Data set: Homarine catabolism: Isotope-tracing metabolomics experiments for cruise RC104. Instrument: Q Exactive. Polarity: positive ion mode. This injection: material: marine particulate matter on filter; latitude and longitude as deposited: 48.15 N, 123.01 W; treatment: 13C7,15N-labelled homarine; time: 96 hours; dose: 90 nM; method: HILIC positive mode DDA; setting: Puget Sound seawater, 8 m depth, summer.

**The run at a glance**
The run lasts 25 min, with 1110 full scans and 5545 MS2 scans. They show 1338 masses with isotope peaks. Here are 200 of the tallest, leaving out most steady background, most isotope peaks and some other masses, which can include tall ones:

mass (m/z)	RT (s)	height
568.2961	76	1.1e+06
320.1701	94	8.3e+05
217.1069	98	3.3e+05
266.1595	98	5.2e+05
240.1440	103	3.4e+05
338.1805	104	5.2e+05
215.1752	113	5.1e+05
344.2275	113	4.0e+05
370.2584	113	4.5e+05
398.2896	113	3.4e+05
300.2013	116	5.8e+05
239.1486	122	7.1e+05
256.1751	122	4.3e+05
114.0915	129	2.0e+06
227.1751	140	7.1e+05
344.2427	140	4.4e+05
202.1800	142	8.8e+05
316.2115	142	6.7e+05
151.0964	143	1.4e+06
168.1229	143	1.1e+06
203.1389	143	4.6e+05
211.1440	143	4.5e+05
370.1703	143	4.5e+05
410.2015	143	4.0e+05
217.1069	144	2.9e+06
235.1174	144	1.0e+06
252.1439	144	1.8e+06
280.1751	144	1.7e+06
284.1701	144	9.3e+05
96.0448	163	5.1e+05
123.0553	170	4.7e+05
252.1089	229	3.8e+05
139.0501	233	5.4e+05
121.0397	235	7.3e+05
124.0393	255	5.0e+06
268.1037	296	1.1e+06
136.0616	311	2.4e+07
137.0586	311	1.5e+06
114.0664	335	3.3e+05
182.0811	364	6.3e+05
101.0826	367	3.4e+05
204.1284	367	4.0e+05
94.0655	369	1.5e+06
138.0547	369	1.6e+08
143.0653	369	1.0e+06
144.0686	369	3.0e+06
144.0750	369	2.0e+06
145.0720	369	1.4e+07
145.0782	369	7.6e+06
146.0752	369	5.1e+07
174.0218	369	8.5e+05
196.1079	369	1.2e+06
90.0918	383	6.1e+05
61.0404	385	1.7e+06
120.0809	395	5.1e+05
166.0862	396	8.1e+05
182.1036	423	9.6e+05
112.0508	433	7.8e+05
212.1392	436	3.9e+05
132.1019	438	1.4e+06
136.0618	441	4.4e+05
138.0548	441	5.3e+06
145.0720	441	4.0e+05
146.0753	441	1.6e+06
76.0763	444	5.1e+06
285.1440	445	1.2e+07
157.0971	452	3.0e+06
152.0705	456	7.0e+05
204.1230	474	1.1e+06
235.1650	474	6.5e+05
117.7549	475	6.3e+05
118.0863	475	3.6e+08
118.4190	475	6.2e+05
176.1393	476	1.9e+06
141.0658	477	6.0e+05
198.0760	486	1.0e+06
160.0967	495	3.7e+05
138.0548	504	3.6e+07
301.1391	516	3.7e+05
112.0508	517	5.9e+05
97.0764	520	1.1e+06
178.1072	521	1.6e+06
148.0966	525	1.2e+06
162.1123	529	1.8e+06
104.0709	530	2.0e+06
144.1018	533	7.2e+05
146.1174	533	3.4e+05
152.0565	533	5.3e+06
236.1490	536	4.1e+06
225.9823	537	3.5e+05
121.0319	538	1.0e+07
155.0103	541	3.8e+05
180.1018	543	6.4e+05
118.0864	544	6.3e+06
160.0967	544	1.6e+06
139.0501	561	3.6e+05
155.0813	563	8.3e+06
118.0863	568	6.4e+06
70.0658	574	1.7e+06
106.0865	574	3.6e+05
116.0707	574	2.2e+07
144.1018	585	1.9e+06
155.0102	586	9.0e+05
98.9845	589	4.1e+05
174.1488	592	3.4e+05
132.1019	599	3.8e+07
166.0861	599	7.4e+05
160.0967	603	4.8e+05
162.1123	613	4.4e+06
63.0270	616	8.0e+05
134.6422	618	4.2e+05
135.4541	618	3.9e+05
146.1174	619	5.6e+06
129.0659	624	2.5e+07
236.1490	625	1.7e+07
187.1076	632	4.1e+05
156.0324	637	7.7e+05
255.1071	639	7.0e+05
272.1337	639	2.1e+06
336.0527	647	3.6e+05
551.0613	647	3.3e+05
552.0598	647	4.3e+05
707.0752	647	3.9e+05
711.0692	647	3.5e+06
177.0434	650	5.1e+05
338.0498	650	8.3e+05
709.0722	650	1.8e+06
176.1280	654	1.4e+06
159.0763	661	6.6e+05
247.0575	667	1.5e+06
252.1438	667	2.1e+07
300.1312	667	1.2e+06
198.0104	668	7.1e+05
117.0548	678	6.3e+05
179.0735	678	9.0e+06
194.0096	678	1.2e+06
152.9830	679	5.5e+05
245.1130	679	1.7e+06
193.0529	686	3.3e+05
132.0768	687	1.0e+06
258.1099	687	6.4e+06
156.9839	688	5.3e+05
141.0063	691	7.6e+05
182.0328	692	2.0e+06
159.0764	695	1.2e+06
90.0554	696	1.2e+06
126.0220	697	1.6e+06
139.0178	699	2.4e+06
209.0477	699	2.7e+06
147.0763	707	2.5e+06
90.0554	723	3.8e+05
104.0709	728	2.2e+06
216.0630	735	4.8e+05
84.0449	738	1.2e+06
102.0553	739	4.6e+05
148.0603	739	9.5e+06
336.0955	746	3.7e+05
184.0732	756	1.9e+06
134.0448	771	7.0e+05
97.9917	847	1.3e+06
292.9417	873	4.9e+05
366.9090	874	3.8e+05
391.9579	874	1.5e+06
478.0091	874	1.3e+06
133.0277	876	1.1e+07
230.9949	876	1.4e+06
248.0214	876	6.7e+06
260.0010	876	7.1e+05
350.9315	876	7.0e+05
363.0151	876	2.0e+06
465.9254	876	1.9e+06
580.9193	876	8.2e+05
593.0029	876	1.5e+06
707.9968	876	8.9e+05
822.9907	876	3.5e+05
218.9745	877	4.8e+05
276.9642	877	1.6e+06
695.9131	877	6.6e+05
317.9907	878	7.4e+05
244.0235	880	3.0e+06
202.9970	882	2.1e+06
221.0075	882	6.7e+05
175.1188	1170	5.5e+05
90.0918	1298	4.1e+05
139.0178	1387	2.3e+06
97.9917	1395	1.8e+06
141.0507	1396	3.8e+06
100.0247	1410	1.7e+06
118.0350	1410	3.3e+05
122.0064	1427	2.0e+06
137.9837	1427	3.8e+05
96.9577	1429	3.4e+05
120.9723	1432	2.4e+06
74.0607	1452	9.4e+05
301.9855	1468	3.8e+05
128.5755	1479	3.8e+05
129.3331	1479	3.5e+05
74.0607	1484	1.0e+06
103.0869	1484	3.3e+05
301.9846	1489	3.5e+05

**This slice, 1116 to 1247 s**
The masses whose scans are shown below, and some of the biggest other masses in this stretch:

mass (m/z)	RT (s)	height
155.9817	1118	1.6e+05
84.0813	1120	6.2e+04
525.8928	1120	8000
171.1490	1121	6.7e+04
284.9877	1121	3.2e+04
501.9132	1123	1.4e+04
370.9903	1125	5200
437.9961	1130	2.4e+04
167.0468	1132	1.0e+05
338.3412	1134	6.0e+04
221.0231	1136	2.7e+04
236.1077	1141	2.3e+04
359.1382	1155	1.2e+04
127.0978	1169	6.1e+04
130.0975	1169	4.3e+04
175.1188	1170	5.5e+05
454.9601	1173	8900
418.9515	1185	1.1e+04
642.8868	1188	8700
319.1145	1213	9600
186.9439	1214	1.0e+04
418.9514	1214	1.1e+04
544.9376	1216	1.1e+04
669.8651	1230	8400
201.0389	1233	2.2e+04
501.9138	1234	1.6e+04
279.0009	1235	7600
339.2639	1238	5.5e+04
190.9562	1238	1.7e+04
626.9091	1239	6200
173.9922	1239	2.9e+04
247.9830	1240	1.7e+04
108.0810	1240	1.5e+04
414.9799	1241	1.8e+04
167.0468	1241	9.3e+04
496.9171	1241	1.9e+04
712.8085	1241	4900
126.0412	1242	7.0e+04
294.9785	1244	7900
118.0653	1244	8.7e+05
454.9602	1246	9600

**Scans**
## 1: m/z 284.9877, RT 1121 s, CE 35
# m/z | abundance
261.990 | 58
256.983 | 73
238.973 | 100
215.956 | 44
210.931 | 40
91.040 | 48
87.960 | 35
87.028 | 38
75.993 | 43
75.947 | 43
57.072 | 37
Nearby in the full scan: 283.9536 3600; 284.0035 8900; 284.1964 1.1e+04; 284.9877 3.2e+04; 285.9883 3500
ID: Reads as inorganic or metal-containing ion. This scan alone may not settle the call. Estimated probability 0.78.

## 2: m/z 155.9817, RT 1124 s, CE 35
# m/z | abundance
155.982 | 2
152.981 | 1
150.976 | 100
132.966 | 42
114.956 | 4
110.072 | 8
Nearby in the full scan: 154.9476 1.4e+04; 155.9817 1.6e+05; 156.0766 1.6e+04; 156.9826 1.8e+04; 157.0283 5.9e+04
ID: Reads as inorganic or metal-containing ion. Estimated probability 0.80.

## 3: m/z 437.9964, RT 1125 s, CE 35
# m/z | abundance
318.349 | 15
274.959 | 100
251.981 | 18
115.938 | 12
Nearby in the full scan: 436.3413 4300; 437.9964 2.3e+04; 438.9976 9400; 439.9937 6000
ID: Reads as inorganic or metal-containing ion. Estimated probability 0.65.

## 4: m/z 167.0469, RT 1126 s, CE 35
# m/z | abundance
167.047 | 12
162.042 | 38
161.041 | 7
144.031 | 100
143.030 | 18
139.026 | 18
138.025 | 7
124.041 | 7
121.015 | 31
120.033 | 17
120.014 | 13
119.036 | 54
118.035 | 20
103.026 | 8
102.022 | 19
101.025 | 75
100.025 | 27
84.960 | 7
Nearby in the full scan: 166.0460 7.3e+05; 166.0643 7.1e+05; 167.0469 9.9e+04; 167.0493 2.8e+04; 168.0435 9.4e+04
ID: Formula: undetermined. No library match.

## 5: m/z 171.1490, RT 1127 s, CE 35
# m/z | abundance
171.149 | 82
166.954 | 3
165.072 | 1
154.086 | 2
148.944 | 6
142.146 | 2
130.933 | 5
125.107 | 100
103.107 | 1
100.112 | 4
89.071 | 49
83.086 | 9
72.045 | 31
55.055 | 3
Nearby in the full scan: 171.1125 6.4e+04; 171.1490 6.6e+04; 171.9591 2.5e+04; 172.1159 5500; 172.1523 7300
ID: Likely formula C9H18N2O ([M+H]+, ion C9H19N2O+). This scan alone may not settle the call. Estimated probability 0.90. The spectrum may be mixed.
Structure candidates for C9H18N2O [M+H]+, most likely first:
3-Cyclohexyl-1,1-dimethylurea, CN(C)C(=O)NC1CCCCC1, p=14%
not listed, p=86%
Fragment ions:
72.045 = C3H6NO+
83.086 = C6H11+
89.071 = C3H9N2O+
125.107 = C7H13N2+
171.149 = C9H19N2O+ precursor

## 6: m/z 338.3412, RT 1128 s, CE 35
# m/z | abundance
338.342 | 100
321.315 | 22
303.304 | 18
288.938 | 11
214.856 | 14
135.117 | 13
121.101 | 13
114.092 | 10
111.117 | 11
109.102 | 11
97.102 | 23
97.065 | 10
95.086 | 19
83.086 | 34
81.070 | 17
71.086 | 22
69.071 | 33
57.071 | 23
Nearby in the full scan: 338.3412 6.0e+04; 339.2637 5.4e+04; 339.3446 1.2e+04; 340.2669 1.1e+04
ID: Likely the lipid FA 22:1 amide (C22H43NO, [M+H]+). Estimated probability 0.84.
Fragment ions:
57.071 = C4H9+
69.071 = C5H9+
71.086 = C5H11+
81.070 = C6H9+
83.086 = C6H11+
95.086 = C7H11+
97.065 = C6H9O+
97.102 = C7H13+
109.102 = C8H13+
111.117 = C8H15+
114.092 = C6H12NO+
121.101 = C9H13+
135.117 = C10H15+
338.342 = C22H44NO+ precursor

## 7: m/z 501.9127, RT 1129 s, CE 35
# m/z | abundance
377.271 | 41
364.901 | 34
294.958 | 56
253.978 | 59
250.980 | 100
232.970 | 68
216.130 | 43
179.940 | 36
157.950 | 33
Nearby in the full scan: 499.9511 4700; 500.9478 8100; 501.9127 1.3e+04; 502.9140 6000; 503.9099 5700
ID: Reads as inorganic or metal-containing ion. Estimated probability 0.65.

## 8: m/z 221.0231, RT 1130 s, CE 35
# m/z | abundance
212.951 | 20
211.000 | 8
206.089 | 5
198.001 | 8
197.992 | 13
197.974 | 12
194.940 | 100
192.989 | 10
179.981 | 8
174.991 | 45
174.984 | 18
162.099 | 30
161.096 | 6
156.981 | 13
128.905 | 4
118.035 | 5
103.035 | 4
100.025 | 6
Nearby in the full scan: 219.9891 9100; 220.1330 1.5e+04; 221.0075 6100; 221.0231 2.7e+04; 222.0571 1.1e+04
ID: Reads as inorganic or metal-containing ion. This scan alone may not settle the call. Estimated probability 0.78.

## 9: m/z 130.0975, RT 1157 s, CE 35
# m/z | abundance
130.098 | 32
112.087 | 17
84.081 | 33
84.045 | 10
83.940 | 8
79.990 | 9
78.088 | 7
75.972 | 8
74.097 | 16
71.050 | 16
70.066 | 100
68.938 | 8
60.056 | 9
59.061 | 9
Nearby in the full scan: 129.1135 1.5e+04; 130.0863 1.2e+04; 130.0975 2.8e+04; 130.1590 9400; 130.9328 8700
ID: The ion is C5H12N3O+. Possibly formed in the source. Estimated probability 0.99.
Fragment ions:
59.061 = C2H7N2+
70.066 = C4H8N+
71.050 = C4H7O+
74.097 = C4H12N+
84.045 = C4H6NO+
112.087 = C5H10N3+
130.098 = C5H12N3O+ precursor

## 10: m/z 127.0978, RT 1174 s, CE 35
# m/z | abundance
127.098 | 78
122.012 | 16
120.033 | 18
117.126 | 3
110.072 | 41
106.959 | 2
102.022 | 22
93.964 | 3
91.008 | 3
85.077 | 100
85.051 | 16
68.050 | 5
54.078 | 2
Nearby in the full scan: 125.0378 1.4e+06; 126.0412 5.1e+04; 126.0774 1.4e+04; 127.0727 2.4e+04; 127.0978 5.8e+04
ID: Likely formula C5H10N4 ([M+H]+, ion C5H11N4+). Estimated probability 0.73.
Structure candidates for C5H10N4 [M+H]+, most likely first:
2-(3-cyanopropyl)guanidine, N#CCCCN=C(N)N, p=37%
not listed, p=63%
Fragment ions:
68.050 = C4H6N+
85.077 = C4H9N2+
110.072 = C5H8N3+
127.098 = C5H11N4+ precursor

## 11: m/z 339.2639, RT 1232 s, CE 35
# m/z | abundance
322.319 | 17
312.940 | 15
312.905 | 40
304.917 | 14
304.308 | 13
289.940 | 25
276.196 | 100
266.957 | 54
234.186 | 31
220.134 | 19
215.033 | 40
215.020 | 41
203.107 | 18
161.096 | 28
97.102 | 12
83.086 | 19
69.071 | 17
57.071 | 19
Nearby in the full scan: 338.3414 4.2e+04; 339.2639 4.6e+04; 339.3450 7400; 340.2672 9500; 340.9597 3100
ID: Small ions: 97.102 C7H13+, 83.086 C6H11+. Formula: undetermined. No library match.

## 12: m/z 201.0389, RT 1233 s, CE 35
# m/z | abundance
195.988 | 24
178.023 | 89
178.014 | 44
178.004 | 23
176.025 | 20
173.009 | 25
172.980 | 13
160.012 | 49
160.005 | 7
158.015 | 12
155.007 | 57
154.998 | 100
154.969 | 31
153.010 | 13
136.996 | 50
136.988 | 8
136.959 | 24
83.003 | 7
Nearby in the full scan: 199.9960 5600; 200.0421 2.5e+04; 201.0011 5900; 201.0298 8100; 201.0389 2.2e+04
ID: Mass differences fit C2H4 to 173.009, C2H6O to 154.998. Small ions: 173.009 C6H5O6+. Formula: undetermined. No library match.

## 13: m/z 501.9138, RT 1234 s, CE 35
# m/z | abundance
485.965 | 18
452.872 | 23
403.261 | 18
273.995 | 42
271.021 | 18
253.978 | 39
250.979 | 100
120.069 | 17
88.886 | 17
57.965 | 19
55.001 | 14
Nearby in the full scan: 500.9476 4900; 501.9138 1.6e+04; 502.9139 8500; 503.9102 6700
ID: Reads as inorganic or metal-containing ion. This scan alone may not settle the call. Estimated probability 0.78.

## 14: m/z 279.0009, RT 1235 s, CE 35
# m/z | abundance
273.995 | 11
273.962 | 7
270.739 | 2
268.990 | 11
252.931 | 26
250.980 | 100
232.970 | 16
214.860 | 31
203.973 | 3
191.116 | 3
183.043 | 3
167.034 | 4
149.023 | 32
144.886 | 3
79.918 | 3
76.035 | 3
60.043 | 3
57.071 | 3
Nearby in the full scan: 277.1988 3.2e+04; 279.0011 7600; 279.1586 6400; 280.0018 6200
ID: Reads as inorganic or metal-containing ion. Estimated probability 0.80.

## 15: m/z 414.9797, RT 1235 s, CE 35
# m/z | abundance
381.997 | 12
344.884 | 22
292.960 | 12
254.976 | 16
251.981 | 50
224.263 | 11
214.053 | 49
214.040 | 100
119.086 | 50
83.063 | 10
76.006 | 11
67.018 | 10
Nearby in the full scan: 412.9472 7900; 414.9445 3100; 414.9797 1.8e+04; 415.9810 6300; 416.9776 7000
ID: Small ions: 119.086 C9H11+, 67.018 C4H3O+. Formula: undetermined. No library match.

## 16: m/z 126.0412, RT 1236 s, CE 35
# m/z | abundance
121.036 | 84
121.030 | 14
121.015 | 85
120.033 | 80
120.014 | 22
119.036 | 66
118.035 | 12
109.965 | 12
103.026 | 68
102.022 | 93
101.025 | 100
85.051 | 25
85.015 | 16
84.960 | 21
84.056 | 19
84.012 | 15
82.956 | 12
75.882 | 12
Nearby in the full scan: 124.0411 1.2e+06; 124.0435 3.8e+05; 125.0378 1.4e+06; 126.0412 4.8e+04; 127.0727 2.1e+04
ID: Formula: undetermined. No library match.

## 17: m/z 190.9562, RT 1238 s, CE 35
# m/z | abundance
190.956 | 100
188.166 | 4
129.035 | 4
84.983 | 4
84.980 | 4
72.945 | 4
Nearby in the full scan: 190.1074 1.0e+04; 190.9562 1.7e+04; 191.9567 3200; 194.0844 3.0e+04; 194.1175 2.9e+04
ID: Reads as inorganic or metal-containing ion. Estimated probability 0.65.

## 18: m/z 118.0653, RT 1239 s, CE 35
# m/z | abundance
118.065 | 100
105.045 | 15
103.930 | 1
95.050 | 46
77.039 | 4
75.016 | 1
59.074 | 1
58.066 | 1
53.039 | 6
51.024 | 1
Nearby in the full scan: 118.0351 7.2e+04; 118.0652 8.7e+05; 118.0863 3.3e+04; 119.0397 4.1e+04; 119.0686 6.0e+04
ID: Ion formula probably C8H8N+.

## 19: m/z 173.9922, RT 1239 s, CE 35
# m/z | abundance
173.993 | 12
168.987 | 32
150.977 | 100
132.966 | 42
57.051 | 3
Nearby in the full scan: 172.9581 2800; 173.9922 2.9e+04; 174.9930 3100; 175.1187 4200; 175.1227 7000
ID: Reads as inorganic or metal-containing ion. Estimated probability 0.80.

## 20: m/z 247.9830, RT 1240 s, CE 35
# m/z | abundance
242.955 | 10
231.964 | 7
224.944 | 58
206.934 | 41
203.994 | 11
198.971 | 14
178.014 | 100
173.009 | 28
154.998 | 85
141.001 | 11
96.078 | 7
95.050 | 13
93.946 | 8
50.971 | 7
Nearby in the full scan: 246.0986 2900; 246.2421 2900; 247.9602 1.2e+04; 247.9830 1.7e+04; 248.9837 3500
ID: Mass differences fit CO2 to 203.994. Small ions: 173.009 C6H5O6+. Formula: undetermined. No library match.

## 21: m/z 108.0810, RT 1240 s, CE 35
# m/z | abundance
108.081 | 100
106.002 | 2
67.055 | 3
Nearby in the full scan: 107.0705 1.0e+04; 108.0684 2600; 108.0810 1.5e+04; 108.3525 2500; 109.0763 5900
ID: The ion is C7H10N+. This scan alone may not settle the call. Estimated probability 0.90.
Fragment ions:
67.055 = C5H7+
108.081 = C7H10N+ precursor

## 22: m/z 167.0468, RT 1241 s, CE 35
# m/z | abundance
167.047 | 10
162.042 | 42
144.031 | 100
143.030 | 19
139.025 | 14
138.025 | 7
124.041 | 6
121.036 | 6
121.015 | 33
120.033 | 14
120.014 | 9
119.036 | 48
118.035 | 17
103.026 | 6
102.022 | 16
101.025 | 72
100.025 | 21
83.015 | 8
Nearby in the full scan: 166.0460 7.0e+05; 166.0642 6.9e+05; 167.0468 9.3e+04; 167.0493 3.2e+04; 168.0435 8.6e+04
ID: Formula: undetermined. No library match.

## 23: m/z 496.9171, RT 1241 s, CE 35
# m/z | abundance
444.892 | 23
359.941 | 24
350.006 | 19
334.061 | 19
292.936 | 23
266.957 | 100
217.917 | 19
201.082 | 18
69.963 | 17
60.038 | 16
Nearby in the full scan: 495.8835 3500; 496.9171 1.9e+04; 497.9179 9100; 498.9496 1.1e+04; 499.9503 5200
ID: Reads as inorganic or metal-containing ion. Estimated probability 0.65.

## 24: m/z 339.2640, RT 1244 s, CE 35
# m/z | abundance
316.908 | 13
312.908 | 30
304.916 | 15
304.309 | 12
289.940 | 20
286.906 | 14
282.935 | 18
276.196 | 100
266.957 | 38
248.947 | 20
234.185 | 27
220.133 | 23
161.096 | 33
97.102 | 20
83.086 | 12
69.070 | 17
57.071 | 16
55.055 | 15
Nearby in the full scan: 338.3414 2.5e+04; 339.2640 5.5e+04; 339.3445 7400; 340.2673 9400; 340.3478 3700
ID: Small ions: 97.102 C7H13+, 83.086 C6H11+, 69.070 C5H9+. Formula: undetermined. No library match.

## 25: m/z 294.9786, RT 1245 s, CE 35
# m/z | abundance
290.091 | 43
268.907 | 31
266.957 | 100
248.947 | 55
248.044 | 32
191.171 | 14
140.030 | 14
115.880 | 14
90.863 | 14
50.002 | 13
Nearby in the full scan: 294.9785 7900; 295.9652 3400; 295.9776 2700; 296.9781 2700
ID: Reads as inorganic or metal-containing ion. Estimated probability 0.80.

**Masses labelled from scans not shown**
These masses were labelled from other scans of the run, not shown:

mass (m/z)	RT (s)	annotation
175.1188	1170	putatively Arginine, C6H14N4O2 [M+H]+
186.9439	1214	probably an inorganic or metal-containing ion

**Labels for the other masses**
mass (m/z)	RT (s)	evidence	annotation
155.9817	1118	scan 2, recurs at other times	probably an inorganic or metal-containing ion (perhaps background, or a peak's tail)
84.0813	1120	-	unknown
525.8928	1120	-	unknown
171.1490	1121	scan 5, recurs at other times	probably C9H18N2O [M+H]+ (the spectrum may be mixed) (perhaps background, or a peak's tail)
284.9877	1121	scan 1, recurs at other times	probably an inorganic or metal-containing ion (perhaps background, or a peak's tail)
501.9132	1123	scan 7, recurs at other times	probably an inorganic or metal-containing ion (perhaps background, or a peak's tail)
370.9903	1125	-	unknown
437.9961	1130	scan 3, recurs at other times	probably an inorganic or metal-containing ion (perhaps background, or a peak's tail)
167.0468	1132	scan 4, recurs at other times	unknown (perhaps background, or a peak's tail)
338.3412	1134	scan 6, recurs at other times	likely FA 22:1 amide, C22H43NO [M+H]+, usually a lab contaminant (perhaps background, or a peak's tail)
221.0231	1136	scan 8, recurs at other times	probably an inorganic or metal-containing ion (perhaps background, or a peak's tail)
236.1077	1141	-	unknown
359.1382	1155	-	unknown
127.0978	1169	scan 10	probably C5H10N4 [M+H]+
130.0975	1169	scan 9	C5H12N3O+
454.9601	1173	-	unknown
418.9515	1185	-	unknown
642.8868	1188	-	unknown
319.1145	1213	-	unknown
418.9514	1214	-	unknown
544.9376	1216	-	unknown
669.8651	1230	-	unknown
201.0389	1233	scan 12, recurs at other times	unknown (perhaps background, or a peak's tail)
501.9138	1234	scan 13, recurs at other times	probably an inorganic or metal-containing ion (perhaps background, or a peak's tail)
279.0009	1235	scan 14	probably an inorganic or metal-containing ion
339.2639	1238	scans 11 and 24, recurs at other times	unknown (perhaps background, or a peak's tail)
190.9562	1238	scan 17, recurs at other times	probably an inorganic or metal-containing ion (perhaps background, or a peak's tail)
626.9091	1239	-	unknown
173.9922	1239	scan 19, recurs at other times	probably an inorganic or metal-containing ion (perhaps background, or a peak's tail)
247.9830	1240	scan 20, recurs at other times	unknown (perhaps background, or a peak's tail)
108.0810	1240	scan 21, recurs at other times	probably C7H10N+ (perhaps background, or a peak's tail)
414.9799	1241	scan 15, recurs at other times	unknown (perhaps background, or a peak's tail)
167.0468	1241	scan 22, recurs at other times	unknown (perhaps background, or a peak's tail)
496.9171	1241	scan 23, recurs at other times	probably an inorganic or metal-containing ion (perhaps background, or a peak's tail)
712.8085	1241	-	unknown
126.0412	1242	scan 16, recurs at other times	unknown (perhaps background, or a peak's tail)
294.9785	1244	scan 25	probably an inorganic or metal-containing ion
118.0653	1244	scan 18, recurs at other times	tentatively C8H8N+ (perhaps background, or a peak's tail)
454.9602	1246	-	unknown